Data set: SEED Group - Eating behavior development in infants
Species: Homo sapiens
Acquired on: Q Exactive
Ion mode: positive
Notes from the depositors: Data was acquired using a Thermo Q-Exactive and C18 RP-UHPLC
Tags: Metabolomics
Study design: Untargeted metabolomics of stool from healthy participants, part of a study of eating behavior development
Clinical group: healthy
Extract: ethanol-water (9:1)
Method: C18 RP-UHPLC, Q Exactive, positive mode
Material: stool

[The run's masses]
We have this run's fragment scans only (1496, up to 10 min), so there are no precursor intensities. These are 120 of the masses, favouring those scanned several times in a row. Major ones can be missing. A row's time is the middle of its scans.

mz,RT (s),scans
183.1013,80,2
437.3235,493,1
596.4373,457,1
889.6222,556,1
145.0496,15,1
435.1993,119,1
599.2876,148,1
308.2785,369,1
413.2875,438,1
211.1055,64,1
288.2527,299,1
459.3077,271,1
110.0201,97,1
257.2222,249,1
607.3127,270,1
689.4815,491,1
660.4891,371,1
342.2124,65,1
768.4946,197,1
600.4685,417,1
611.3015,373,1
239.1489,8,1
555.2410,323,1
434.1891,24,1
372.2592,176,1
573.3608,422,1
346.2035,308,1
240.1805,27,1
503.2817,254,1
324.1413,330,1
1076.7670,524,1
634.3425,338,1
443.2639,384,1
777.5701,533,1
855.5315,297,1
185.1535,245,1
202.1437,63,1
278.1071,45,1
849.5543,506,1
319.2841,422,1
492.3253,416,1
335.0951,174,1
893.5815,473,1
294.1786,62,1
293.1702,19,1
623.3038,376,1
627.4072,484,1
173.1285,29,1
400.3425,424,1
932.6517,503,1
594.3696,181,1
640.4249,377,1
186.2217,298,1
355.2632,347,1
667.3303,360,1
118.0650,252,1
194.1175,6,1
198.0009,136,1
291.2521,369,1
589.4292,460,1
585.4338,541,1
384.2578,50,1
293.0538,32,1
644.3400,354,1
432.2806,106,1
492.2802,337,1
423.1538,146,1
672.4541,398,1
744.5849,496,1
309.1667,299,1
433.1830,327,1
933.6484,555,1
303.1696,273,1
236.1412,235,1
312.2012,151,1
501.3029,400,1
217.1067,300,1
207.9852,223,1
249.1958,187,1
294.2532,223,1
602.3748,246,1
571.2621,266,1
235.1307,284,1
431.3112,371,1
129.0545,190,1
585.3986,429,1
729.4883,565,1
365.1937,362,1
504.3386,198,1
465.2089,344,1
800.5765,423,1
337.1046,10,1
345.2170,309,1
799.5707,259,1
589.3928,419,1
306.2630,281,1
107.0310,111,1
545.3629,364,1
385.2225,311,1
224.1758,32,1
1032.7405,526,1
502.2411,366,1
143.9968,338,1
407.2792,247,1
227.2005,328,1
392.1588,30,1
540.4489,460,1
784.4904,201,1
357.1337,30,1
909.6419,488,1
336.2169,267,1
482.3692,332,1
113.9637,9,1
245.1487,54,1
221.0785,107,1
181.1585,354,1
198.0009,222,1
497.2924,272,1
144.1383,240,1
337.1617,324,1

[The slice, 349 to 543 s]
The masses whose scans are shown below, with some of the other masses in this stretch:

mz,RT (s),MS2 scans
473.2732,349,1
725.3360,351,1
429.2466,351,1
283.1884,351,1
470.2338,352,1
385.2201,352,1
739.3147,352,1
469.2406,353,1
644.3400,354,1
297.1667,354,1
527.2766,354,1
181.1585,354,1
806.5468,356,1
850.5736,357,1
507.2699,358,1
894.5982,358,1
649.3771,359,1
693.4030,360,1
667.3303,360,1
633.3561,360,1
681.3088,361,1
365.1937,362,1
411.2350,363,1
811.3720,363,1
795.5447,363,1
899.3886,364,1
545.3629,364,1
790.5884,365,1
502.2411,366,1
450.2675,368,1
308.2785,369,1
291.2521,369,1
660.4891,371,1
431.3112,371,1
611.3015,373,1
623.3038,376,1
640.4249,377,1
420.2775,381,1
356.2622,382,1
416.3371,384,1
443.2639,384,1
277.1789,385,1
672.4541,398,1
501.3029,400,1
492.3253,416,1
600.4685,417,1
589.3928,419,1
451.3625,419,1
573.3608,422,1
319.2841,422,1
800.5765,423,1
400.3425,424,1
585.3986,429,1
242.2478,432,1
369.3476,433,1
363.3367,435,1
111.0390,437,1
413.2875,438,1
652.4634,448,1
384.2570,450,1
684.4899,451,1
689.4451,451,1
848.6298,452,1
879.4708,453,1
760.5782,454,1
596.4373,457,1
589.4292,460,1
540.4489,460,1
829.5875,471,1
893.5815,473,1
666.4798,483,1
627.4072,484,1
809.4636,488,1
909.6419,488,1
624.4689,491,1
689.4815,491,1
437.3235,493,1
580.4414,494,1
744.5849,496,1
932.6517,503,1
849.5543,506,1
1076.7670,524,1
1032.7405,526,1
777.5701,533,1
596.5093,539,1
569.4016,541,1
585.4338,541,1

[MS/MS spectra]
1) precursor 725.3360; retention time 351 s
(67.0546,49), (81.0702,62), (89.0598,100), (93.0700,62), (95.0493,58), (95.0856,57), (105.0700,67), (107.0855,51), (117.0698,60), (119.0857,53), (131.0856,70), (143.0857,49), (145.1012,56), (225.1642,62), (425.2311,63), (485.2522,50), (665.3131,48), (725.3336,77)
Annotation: Losses from the precursor: C2H4O2 to 665.3131. By mass alone: 145.1012 C11H13+, 143.0857 C11H11+, 131.0856 C10H11+, 119.0857 C9H11+, 117.0698 C9H9+, 107.0855 C8H11+, 105.0700 C8H9+, 95.0856 C7H11+, 95.0493 C6H7O+, 93.0700 C7H9+, 89.0598 C4H9O2+, 81.0702 C6H9+, 67.0546 C5H7+. Commonly read as 89.0598 (polyethylene glycol unit), though other structures fit. Ranked ion formulas (unconfirmed): C36H53O15+ 0.35; C29H58O18P+ 0.19. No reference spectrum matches.

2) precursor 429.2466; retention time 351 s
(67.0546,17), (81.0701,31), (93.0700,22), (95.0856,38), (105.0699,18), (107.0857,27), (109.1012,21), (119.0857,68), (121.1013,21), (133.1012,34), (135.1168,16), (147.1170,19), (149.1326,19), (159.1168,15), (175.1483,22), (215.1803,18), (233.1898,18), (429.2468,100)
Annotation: Ion C20H38NaO8+, likely [M+Na]+ of C20H38O8; structure open. This scan alone may not settle the call.
Structure candidates for C20H38O8 [M+Na]+, most likely first: 0.45 CCCCCCCCCC(=O)OCCOCCOCCOCCOCC(=O)O; 0.55 not listed
Assigned peaks: 67.0546: C5H7+; 81.0701: C6H9+; 93.0700: C7H9+; 95.0856: C7H11+; 105.0699: C8H9+; 107.0857: C8H11+; 109.1012: C8H13+; 119.0857: C9H11+; 121.1013: C9H13+; 135.1168: C10H15+; 147.1170: C11H15+; 149.1326: C11H17+; 159.1168: C12H15+; 175.1483: C13H19+; 215.1803: C16H23+; 233.1898: C16H25O+; 429.2468: C20H38NaO8+ precursor

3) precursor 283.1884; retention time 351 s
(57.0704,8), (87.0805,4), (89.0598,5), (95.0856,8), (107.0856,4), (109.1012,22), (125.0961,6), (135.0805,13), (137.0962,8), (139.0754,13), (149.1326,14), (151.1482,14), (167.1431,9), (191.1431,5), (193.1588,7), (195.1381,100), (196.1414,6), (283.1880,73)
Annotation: Ion C14H28NaO4+, likely [M+Na]+ of C14H28O4; structure open. This scan alone may not settle the call.
Assigned peaks: 57.0704: C4H9+; 95.0856: C7H11+; 107.0856: C8H11+; 109.1012: C8H13+; 125.0961: C8H13O+; 135.0805: C9H11O+; 137.0962: C9H13O+; 139.0754: C8H11O2+; 149.1326: C11H17+; 151.1482: C11H19+; 167.1431: C11H19O+; 191.1431: C13H19O+; 193.1588: C13H21O+; 195.1381: C12H19O2+; 283.1880: C14H28NaO4+ precursor

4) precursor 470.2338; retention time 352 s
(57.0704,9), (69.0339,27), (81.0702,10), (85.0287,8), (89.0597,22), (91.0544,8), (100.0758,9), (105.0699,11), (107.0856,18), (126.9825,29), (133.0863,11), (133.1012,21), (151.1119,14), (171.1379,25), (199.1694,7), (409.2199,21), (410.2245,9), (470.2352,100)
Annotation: By mass alone: 171.1379 C10H19O2+, 151.1119 C10H15O+, 107.0856 C8H11+, 105.0699 C8H9+, 100.0758 C5H10NO+, 91.0544 C7H7+, 89.0597 C4H9O2+, 85.0287 C4H5O2+, 81.0702 C6H9+, 69.0339 C4H5O+, 57.0704 C4H9+. Commonly read as 91.0544 (benzyl or tropylium), 89.0597 (polyethylene glycol unit), though other structures fit. No formula scored well. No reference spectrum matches.

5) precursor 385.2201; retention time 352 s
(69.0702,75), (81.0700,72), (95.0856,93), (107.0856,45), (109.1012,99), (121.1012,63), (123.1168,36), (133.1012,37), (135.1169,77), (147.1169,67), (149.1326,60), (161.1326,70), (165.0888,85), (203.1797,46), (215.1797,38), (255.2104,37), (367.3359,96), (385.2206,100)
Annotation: By mass alone: 161.1326 C12H17+, 149.1326 C11H17+, 147.1169 C11H15+, 135.1169 C10H15+, 123.1168 C9H15+, 121.1012 C9H13+, 109.1012 C8H13+, 107.0856 C8H11+, 95.0856 C7H11+, 81.0700 C6H9+, 69.0702 C5H9+. No formula scored well. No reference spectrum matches.

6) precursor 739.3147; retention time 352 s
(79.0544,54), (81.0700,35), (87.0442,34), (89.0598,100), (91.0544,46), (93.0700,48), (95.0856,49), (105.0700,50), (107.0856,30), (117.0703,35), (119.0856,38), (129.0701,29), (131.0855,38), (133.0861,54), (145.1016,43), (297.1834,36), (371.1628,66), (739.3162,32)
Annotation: By mass alone: 145.1016 C11H13+, 131.0855 C10H11+, 129.0701 C10H9+, 119.0856 C9H11+, 117.0703 C9H9+, 107.0856 C8H11+, 105.0700 C8H9+, 95.0856 C7H11+, 93.0700 C7H9+, 91.0544 C7H7+, 89.0598 C4H9O2+, 87.0442 C4H7O2+, 81.0700 C6H9+, 79.0544 C6H7+. Commonly read as 91.0544 (benzyl or tropylium), 89.0598 (polyethylene glycol unit), though other structures fit. Ranked ion formulas (unconfirmed): C34H52NaO16+ 0.37; C36H51O16+ 0.11. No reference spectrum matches.

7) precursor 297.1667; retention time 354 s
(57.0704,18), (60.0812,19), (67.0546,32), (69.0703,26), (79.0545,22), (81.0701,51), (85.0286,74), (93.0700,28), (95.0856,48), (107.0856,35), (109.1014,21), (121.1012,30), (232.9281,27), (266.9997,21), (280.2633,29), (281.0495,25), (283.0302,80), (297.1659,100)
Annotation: Reads as inorganic or metal-containing ion. This scan alone may not settle the call.

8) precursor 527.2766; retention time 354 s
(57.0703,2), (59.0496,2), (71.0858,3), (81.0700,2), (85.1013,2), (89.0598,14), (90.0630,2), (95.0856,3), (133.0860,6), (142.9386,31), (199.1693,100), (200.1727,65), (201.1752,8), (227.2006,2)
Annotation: By mass alone: 89.0598 C4H9O2+. No formula scored well. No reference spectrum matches.

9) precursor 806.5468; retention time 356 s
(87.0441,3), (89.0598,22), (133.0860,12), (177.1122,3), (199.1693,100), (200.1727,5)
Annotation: Likely CCCCCCCCCC(=O)OCCOCCOCCOCCOCCOCCOCCOCCOCCOCCOCCOCCOCCOCCO (C38H76O16, [M+NH4]+). Class: Fatty Acyls.
Structure candidates for C38H76O16 [M+NH4]+, most likely first: 0.73 CCCCCCCCCC(=O)OCCOCCOCCOCCOCCOCCOCCOCCOCCOCCOCCOCCOCCOCCO; 0.27 not listed
Assigned peaks: 89.0598: C4H9O2+ (piece *CCOCCO); 199.1693: C12H23O2+ (piece *CCOC(=O)CCCCCCCCC)

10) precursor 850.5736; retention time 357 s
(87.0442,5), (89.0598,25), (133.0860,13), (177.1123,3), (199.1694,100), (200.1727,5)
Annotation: Tentatively CCCCCCCCCC(=O)OCCOCCOCCOCCOCCOCCOCCOCCOCCOCCOCCOCCOCCOCCOCCO (C40H80O17, [M+NH4]+). Class: Fatty Acyls.
Structure candidates for C40H80O17 [M+NH4]+, most likely first: 0.68 CCCCCCCCCC(=O)OCCOCCOCCOCCOCCOCCOCCOCCOCCOCCOCCOCCOCCOCCOCCO; 0.32 not listed
Assigned peaks: 87.0442: C4H7O2+; 89.0598: C4H9O2+; 199.1694: C12H23O2+

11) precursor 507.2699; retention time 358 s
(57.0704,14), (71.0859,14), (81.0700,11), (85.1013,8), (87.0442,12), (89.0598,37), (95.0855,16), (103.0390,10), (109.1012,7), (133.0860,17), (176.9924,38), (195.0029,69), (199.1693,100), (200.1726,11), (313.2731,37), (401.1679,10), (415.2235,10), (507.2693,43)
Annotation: Tentatively the lipid LPG 16:0 (C22H45O9P, [M+Na]+). This scan alone may not settle the call.
Assigned peaks: 57.0704: C4H9+; 71.0859: C5H11+; 81.0700: C6H9+; 85.1013: C6H13+; 87.0442: C4H7O2+; 89.0598: C4H9O2+; 95.0855: C7H11+; 103.0390: C4H7O3+; 109.1012: C8H13+; 176.9924: C3H7NaO5P+; 195.0029: C3H9NaO6P+; 199.1693: C12H23O2+; 313.2731: C19H37O3+; 507.2693: C22H45NaO9P+ precursor

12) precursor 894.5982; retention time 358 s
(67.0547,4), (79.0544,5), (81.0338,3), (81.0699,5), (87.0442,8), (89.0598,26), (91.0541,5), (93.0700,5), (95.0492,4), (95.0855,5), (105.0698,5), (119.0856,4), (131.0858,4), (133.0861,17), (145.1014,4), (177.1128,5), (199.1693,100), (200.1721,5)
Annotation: By mass alone: 105.0698 C8H9+, 95.0855 C7H11+, 89.0598 C4H9O2+, 87.0442 C4H7O2+, 81.0699 C6H9+. Commonly read as 89.0598 (polyethylene glycol unit), though other structures fit. No formula scored well. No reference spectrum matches.

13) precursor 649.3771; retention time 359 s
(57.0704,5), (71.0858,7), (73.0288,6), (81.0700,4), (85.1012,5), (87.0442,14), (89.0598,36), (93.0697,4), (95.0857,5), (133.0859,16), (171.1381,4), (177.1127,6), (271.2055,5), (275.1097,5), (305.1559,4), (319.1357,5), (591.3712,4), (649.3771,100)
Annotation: Tentatively CCCCCCCCCC(=O)OCCOCCOCCOCCOCCOCCOCCOCCOCCOCC(=O)O (C30H58O13, [M+Na]+). This scan alone may not settle the call.
Structure candidates for C30H58O13 [M+Na]+, most likely first: 0.61 CCCCCCCCCC(=O)OCCOCCOCCOCCOCCOCCOCCOCCOCCOCC(=O)O; 0.39 not listed
Assigned peaks: 57.0704: C4H9+; 71.0858: C5H11+; 73.0288: C3H5O2+; 81.0700: C6H9+; 85.1012: C6H13+; 87.0442: C4H7O2+; 89.0598: C4H9O2+; 93.0697: C7H9+; 95.0857: C7H11+; 171.1381: C10H19O2+; 177.1127: C8H17O4+; 271.2055: C19H27O+; 275.1097: C10H20NaO7+; 305.1559: C12H26NaO7+; 319.1357: C12H24NaO8+; 591.3712: C28H56NaO11+ (C2H2O2 lost); 649.3771: C30H58NaO13+ precursor

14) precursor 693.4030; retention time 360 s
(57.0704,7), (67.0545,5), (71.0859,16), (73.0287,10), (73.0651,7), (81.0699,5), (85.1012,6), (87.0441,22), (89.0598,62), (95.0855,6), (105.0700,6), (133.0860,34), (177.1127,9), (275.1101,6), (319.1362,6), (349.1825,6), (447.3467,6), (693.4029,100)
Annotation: Tentative composition C32H62NaO14+.
Structure candidates for C32H62O14 [M+Na]+, most likely first: 0.38 CCCCCCCCCC(=O)OCCOCCOCCOCCOCCOCCOCCOCCOCCOCCOCC(=O)O; 0.62 not listed
Assigned peaks: 57.0704: C4H9+; 67.0545: C5H7+; 71.0859: C5H11+; 73.0287: C3H5O2+; 73.0651: C4H9O+; 81.0699: C6H9+; 85.1012: C6H13+; 87.0441: C4H7O2+; 89.0598: C4H9O2+; 95.0855: C7H11+; 105.0700: C8H9+; 177.1127: C8H17O4+; 275.1101: C10H20NaO7+; 319.1362: C12H24NaO8+; 349.1825: C14H30NaO8+; 693.4029: C32H62NaO14+ precursor

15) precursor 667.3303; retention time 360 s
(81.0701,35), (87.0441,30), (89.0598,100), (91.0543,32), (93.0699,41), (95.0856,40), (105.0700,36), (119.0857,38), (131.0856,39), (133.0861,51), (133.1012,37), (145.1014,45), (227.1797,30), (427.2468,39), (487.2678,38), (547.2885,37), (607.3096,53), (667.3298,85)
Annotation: Ion C32H52NaO13+, likely [M+Na]+ of C32H52O13; structure open. This ion alone may not settle the call.
Assigned peaks: 81.0701: C6H9+; 87.0441: C4H7O2+; 89.0598: C4H9O2+; 91.0543: C7H7+; 93.0699: C7H9+; 95.0856: C7H11+; 105.0700: C8H9+; 119.0857: C9H11+; 131.0856: C10H11+; 145.1014: C11H13+; 227.1797: C17H23+; 427.2468: C24H36NaO5+; 487.2678: C26H40NaO7+; 607.3096: C30H48NaO11+ (C2H4O2 lost); 667.3298: C32H52NaO13+ precursor

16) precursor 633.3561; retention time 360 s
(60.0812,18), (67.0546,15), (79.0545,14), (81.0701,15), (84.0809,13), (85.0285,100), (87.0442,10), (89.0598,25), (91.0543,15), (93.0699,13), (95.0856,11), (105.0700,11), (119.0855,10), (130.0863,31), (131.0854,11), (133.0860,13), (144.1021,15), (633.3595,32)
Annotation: By mass alone: 144.1021 C7H14NO2+, 131.0854 C10H11+, 130.0863 C6H12NO2+, 119.0855 C9H11+, 105.0700 C8H9+, 95.0856 C7H11+, 93.0699 C7H9+, 91.0543 C7H7+, 89.0598 C4H9O2+, 87.0442 C4H7O2+, 85.0285 C4H5O2+, 84.0809 C5H10N+, 81.0701 C6H9+, 79.0545 C6H7+, 67.0546 C5H7+, 60.0812 C3H10N+. Commonly read as 89.0598 (polyethylene glycol unit), 85.0285 (the acylcarnitine marker), though other structures fit. Ranked ion formulas (unconfirmed): C34H53N2O7S+ 0.34. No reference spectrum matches.

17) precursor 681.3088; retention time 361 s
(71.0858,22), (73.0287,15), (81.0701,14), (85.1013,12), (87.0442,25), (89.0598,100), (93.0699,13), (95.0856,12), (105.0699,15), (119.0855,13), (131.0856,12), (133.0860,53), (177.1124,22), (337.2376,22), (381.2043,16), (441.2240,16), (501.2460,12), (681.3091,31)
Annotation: Losses from the precursor: C6H12O6 to 501.2460. By mass alone: 131.0856 C10H11+, 119.0855 C9H11+, 105.0699 C8H9+, 95.0856 C7H11+, 93.0699 C7H9+, 89.0598 C4H9O2+, 87.0442 C4H7O2+, 85.1013 C6H13+, 81.0701 C6H9+, 73.0287 C3H5O2+, 71.0858 C5H11+. Commonly read as 89.0598 (polyethylene glycol unit), though other structures fit. Ranked ion formulas (unconfirmed): C32H50NaO14+ 0.16. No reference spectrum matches.

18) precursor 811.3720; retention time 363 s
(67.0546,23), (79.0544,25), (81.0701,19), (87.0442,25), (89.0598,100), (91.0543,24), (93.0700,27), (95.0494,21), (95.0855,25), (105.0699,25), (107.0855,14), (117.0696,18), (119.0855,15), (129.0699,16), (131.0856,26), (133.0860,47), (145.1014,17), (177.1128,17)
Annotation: By mass alone: 145.1014 C11H13+, 131.0856 C10H11+, 129.0699 C10H9+, 119.0855 C9H11+, 117.0696 C9H9+, 107.0855 C8H11+, 105.0699 C8H9+, 95.0855 C7H11+, 95.0494 C6H7O+, 93.0700 C7H9+, 91.0543 C7H7+, 89.0598 C4H9O2+, 87.0442 C4H7O2+, 81.0701 C6H9+, 79.0544 C6H7+, 67.0546 C5H7+. Commonly read as 91.0543 (benzyl or tropylium), 89.0598 (polyethylene glycol unit), though other structures fit. No formula scored well. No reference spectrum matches.

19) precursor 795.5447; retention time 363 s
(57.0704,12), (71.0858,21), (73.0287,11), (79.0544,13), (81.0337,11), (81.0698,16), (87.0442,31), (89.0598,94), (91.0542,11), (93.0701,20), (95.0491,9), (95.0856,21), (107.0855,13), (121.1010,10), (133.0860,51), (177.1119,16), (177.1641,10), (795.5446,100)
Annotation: Likely CC(O)COC(C)COC(C)COC(C)COC(C)COC(C)COC(C)COC(C)COC(C)COC(C)COC(C)COC(C)COC(C)CO (C39H80O14, [M+Na]+). Class: Organooxygen compounds. This ion alone may not settle the call.
Assigned peaks: 57.0704: C4H9+; 71.0858: C5H11+; 73.0287: C3H5O2+; 79.0544: C6H7+; 81.0337: C5H5O+; 81.0698: C6H9+; 87.0442: C4H7O2+; 89.0598: C4H9O2+ (piece *COC(C)CO); 91.0542: C7H7+; 93.0701: C7H9+; 95.0491: C6H7O+; 95.0856: C7H11+; 107.0855: C8H11+; 121.1010: C9H13+; 177.1119: C8H17O4+; 177.1641: C13H21+; 795.5446: C39H80NaO14+ precursor

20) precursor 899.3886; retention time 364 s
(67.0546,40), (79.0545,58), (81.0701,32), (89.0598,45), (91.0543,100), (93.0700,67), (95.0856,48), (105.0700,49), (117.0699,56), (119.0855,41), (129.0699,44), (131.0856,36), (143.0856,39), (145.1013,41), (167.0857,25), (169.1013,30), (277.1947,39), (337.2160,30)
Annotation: By mass alone: 169.1013 C13H13+, 145.1013 C11H13+, 143.0856 C11H11+, 131.0856 C10H11+, 129.0699 C10H9+, 119.0855 C9H11+, 117.0699 C9H9+, 105.0700 C8H9+, 95.0856 C7H11+, 93.0700 C7H9+, 91.0543 C7H7+, 89.0598 C4H9O2+, 81.0701 C6H9+, 79.0545 C6H7+, 67.0546 C5H7+. Commonly read as 91.0543 (benzyl or tropylium), 89.0598 (polyethylene glycol unit), though other structures fit. No formula scored well. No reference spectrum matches.

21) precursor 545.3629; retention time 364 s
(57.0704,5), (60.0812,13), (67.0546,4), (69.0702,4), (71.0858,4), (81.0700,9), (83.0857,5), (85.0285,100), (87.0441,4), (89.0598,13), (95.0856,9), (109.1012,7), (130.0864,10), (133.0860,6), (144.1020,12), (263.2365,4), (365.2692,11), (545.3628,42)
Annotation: By mass alone: 144.1020 C7H14NO2+, 130.0864 C6H12NO2+, 109.1012 C8H13+, 95.0856 C7H11+, 89.0598 C4H9O2+, 85.0285 C4H5O2+, 81.0700 C6H9+, 60.0812 C3H10N+. Commonly read as 85.0285 (the acylcarnitine marker), though other structures fit. Ranked ion formulas (unconfirmed): C28H53N2O6S+ 0.10. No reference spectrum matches.

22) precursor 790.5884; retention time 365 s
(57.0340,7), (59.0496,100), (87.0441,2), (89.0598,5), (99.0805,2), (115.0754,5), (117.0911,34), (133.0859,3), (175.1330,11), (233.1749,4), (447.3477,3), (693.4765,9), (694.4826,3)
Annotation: Elutes with scan 19, and together they fit one molecule, C39H80O14, as [M+Na]+ there and [M+NH4]+ here. Likely CC(O)COC(C)COC(C)COC(C)COC(C)COC(C)COC(C)COC(C)COC(C)COC(C)COC(C)COC(C)COC(C)CO (C39H80O14, [M+NH4]+).
Structure candidates for C39H80O14 [M+NH4]+, most likely first: 0.77 CC(O)COC(C)COC(C)COC(C)COC(C)COC(C)COC(C)COC(C)COC(C)COC(C)COC(C)COC(C)COC(C)CO; 0.23 not listed
Assigned peaks: 57.0340: C3H5O+; 59.0496: C3H7O+; 89.0598: C4H9O2+ (piece *COC(C)CO); 115.0754: C6H11O2+; 117.0911: C6H13O2+; 175.1330: C9H19O3+; 233.1749: C12H25O4+

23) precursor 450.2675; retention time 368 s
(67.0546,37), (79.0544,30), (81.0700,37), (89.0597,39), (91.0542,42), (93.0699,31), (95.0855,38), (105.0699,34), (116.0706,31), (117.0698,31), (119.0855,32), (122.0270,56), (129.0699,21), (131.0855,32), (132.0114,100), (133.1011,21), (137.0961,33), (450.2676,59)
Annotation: Tentative composition C25H40NO4S+. This scan alone may not settle the call.
Assigned peaks: 67.0546: C5H7+; 79.0544: C6H7+; 81.0700: C6H9+; 91.0542: C7H7+; 93.0699: C7H9+; 95.0855: C7H11+; 105.0699: C8H9+; 116.0706: C5H10NO2+; 117.0698: C9H9+; 119.0855: C9H11+; 122.0270: C3H8NO2S+; 129.0699: C10H9+; 131.0855: C10H11+; 132.0114: C4H6NO2S+; 137.0961: C9H13O+; 450.2676: C25H40NO4S+ precursor

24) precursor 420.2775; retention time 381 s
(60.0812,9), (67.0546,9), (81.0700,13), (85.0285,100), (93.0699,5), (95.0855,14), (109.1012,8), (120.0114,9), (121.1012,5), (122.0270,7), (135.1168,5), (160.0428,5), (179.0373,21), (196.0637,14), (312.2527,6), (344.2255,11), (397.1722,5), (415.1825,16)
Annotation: Tentative composition C21H42NO5S+.
Structure candidates for C21H41NO5S [M+H]+, most likely first: 0.15 CCCCCCCCCCCCCCC(=O)NC(CSCC(O)CO)C(=O)O (in silico); 0.85 not listed
Assigned peaks: 60.0812: C3H10N+; 67.0546: C5H7+; 81.0700: C6H9+; 85.0285: C4H5O2+; 93.0699: C7H9+; 95.0855: C7H11+; 109.1012: C8H13+; 120.0114: C3H6NO2S+; 121.1012: C9H13+; 122.0270: C3H8NO2S+; 135.1168: C10H15+; 160.0428: C6H10NO2S+; 179.0373: C6H11O4S+; 196.0637: C6H14NO4S+; 312.2527: C18H34NO3+; 344.2255: C18H34NO3S+ (C3H8O2 lost)

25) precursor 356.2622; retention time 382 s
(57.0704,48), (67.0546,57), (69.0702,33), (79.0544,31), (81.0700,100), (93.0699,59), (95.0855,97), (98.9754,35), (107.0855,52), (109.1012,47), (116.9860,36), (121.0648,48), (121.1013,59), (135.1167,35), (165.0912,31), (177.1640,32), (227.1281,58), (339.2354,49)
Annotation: Losses from the precursor: NH3 to 339.2354. By mass alone: 135.1167 C10H15+, 121.1013 C9H13+, 121.0648 C8H9O+, 109.1012 C8H13+, 107.0855 C8H11+, 95.0855 C7H11+, 93.0699 C7H9+, 81.0700 C6H9+, 79.0544 C6H7+, 69.0702 C5H9+, 67.0546 C5H7+, 57.0704 C4H9+. No formula scored well. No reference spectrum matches.

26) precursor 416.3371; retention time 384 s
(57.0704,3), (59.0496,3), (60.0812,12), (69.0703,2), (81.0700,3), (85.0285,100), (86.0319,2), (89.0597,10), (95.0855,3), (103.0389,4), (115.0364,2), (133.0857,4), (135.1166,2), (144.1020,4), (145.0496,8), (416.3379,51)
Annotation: [M+H]+ of CAR 16:0;O, C23H45NO5 (rule-based lipid annotation). The places of the oxygens and of any double bond are not determined.
Assigned peaks: 60.0812: C3H10N+; 85.0285: C4H5O2+; 145.0496: C6H9O4+; 416.3379: C23H46NO5+ precursor

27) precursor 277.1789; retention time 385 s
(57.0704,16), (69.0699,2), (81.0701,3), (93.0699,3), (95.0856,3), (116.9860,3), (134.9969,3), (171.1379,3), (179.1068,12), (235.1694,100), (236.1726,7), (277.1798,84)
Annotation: Ion C17H25O3+, likely [M+H]+ of C17H24O3; structure open.
Structure candidates for C17H24O3 [M+H]+, most likely first: 0.38 (2,6-ditert-butyl-4-formylphenyl) acetate, CC(=O)Oc1c(C(C)(C)C)cc(C=O)cc1C(C)(C)C; 0.05 (2,4-ditert-butyl-6-formylphenyl) acetate, CC(=O)Oc1c(C=O)cc(C(C)(C)C)cc1C(C)(C)C; 0.03 (3,6-ditert-butyl-2-formylphenyl) acetate, CC(=O)Oc1c(C(C)(C)C)ccc(C(C)(C)C)c1C=O; 0.03 CC(=O)OC=C1C=C(C(C)(C)C)C(=O)C(C(C)(C)C)=C1; 0.51 not listed
Assigned peaks: 57.0704: C4H9+; 179.1068: C11H15O2+ (C6H10O lost); 235.1694: C15H23O2+ (C2H2O lost); 277.1798: C17H25O3+ precursor

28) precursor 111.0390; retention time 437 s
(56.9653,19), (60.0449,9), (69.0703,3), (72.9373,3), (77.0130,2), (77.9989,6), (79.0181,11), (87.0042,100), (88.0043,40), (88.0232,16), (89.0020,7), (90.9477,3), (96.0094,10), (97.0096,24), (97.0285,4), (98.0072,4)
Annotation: By mass alone: 60.0449 C2H6NO+. No formula scored well. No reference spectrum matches.

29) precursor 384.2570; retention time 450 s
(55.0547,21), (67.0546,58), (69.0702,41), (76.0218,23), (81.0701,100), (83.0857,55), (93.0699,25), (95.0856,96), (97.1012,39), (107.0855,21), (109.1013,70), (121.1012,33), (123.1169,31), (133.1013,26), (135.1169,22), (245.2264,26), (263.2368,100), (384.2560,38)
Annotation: Ion C21H38NO3S+, likely [M+H]+ of C21H37NO3S; structure open.
Assigned peaks: 55.0547: C4H7+; 67.0546: C5H7+; 69.0702: C5H9+; 76.0218: C2H6NS+; 81.0701: C6H9+; 83.0857: C6H11+; 93.0699: C7H9+; 95.0856: C7H11+; 97.1012: C7H13+; 107.0855: C8H11+; 109.1013: C8H13+; 121.1012: C9H13+; 123.1169: C9H15+; 135.1169: C10H15+; 245.2264: C18H29+; 263.2368: C18H31O+; 384.2560: C21H38NO3S+ precursor

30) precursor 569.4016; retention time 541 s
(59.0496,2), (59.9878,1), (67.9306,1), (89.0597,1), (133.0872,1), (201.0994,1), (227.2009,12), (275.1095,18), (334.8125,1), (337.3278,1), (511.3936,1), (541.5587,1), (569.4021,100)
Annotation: Tentative composition C30H58NaO8+. This ion alone may not settle the call.
Assigned peaks: 59.0496: C3H7O+; 227.2009: C14H27O2+; 275.1095: C10H20NaO7+; 569.4021: C30H58NaO8+ precursor

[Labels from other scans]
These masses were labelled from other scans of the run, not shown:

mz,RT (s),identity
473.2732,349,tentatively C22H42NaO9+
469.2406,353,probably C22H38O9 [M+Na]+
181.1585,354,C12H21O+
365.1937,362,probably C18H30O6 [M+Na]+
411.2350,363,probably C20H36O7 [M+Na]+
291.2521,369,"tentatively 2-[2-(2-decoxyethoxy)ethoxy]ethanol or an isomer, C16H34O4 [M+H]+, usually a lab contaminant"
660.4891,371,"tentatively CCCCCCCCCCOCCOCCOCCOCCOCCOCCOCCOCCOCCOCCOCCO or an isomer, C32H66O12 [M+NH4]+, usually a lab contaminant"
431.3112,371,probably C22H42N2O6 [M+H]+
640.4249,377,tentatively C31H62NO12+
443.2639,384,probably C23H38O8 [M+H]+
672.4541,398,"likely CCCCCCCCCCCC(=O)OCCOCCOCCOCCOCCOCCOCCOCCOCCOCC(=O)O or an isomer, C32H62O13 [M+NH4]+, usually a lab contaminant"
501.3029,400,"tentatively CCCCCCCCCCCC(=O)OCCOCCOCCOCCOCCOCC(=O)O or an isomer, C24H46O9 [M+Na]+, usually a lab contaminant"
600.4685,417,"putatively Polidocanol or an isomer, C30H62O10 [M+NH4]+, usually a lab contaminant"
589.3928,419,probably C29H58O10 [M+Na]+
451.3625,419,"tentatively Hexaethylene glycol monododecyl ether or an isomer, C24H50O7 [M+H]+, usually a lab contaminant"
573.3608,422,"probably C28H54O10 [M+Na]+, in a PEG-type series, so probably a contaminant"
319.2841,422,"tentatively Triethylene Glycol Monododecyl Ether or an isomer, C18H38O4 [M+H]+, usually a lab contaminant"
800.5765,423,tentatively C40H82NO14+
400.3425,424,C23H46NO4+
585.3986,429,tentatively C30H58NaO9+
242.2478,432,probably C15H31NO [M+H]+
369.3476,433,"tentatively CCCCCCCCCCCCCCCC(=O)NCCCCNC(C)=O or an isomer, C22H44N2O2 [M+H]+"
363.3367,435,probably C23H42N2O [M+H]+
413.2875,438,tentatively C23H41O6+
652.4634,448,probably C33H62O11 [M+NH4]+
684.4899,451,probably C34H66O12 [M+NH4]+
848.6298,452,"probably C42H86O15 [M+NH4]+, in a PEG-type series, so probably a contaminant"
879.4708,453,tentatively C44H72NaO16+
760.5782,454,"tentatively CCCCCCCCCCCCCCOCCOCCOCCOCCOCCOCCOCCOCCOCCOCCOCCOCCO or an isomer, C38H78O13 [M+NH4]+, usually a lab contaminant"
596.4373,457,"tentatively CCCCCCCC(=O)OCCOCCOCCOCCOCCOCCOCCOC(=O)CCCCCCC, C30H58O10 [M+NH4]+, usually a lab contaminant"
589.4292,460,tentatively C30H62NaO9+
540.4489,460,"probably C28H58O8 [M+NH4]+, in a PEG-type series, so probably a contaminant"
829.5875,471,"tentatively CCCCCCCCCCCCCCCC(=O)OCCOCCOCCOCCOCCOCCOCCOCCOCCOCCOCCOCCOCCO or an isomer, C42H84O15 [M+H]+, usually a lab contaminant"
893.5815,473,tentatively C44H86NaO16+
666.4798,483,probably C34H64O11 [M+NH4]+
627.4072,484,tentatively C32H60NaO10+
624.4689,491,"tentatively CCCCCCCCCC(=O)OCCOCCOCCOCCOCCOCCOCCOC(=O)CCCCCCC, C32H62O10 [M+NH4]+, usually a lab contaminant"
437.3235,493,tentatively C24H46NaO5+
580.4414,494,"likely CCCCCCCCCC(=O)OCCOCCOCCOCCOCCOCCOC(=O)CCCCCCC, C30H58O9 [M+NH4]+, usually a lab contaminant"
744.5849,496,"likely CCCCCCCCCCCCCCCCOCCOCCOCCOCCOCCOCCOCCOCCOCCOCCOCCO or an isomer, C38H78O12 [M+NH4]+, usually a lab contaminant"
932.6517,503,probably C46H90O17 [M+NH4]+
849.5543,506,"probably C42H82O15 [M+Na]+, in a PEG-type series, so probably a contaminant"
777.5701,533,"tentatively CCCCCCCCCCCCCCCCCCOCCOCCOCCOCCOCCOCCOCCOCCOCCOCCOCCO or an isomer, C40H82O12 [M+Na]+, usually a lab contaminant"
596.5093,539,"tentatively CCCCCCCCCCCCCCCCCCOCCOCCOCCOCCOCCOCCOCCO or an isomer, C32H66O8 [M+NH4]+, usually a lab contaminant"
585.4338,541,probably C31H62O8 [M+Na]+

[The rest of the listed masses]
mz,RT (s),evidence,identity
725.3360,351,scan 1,unlabelled
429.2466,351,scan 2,probably C20H38O8 [M+Na]+
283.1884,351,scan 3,probably C14H28O4 [M+Na]+
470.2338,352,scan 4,unlabelled
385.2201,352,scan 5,unlabelled
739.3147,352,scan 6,unlabelled
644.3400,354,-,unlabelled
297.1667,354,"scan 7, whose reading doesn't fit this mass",unlabelled
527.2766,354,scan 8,unlabelled
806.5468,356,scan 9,"likely CCCCCCCCCC(=O)OCCOCCOCCOCCOCCOCCOCCOCCOCCOCCOCCOCCOCCOCCO, C38H76O16 [M+NH4]+, usually a lab contaminant"
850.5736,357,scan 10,"tentatively CCCCCCCCCC(=O)OCCOCCOCCOCCOCCOCCOCCOCCOCCOCCOCCOCCOCCOCCOCCO, C40H80O17 [M+NH4]+, usually a lab contaminant"
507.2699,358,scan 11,"tentatively LPG 16:0, C22H45O9P [M+Na]+"
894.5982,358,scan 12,unlabelled
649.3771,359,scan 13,"tentatively CCCCCCCCCC(=O)OCCOCCOCCOCCOCCOCCOCCOCCOCCOCC(=O)O, C30H58O13 [M+Na]+, usually a lab contaminant"
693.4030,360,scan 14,tentatively C32H62NaO14+
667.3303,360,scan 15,probably C32H52O13 [M+Na]+
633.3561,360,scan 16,unlabelled
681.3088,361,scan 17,unlabelled
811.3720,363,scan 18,unlabelled
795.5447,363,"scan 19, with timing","probably [M+Na]+ of the molecule that gives 790.5884 (C39H80O14), usually a lab contaminant"
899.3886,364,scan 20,unlabelled
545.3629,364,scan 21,unlabelled
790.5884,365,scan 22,"likely CC(O)COC(C)COC(C)COC(C)COC(C)COC(C)COC(C)COC(C)COC(C)COC(C)COC(C)COC(C)COC(C)CO, C39H80O14 [M+NH4]+, usually a lab contaminant"
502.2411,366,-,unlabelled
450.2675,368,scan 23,tentatively C25H40NO4S+
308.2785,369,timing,"probably [M+NH4]+ of the molecule that gives 291.2521 (tentatively 2-[2-(2-decoxyethoxy)ethoxy]ethanol or an isomer), usually a lab contaminant"
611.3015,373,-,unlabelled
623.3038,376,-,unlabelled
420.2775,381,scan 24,tentatively C21H42NO5S+
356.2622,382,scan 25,unlabelled
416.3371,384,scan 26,"CAR 16:0;O, C23H45NO5 [M+H]+"
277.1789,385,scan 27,probably C17H24O3 [M+H]+
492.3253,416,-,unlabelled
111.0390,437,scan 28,unlabelled
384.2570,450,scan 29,probably C21H37NO3S [M+H]+
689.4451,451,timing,probably [M+Na]+ of the molecule that gives 684.4899 (C34H66O12)
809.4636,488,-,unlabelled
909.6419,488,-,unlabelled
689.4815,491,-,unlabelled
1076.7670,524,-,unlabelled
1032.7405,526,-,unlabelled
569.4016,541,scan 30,tentatively C30H58NaO8+

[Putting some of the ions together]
- At 365 s, 2 masses probably come from one molecule, likely CC(O)COC(C)COC(C)COC(C)COC(C)COC(C)COC(C)COC(C)COC(C)COC(C)COC(C)COC(C)COC(C)CO (C39H80O14), usually a lab contaminant: 790.5884 [M+NH4]+ and 795.5447 [M+Na]+.
- At 369 s, 2 masses probably come from one molecule, tentatively 2-[2-(2-decoxyethoxy)ethoxy]ethanol or an isomer (C16H34O4), usually a lab contaminant: 291.2521 [M+H]+ and 308.2785 [M+NH4]+.
- At 451 s, 2 masses probably come from one molecule, C34H66O12: 684.4899 [M+NH4]+ and 689.4451 [M+Na]+.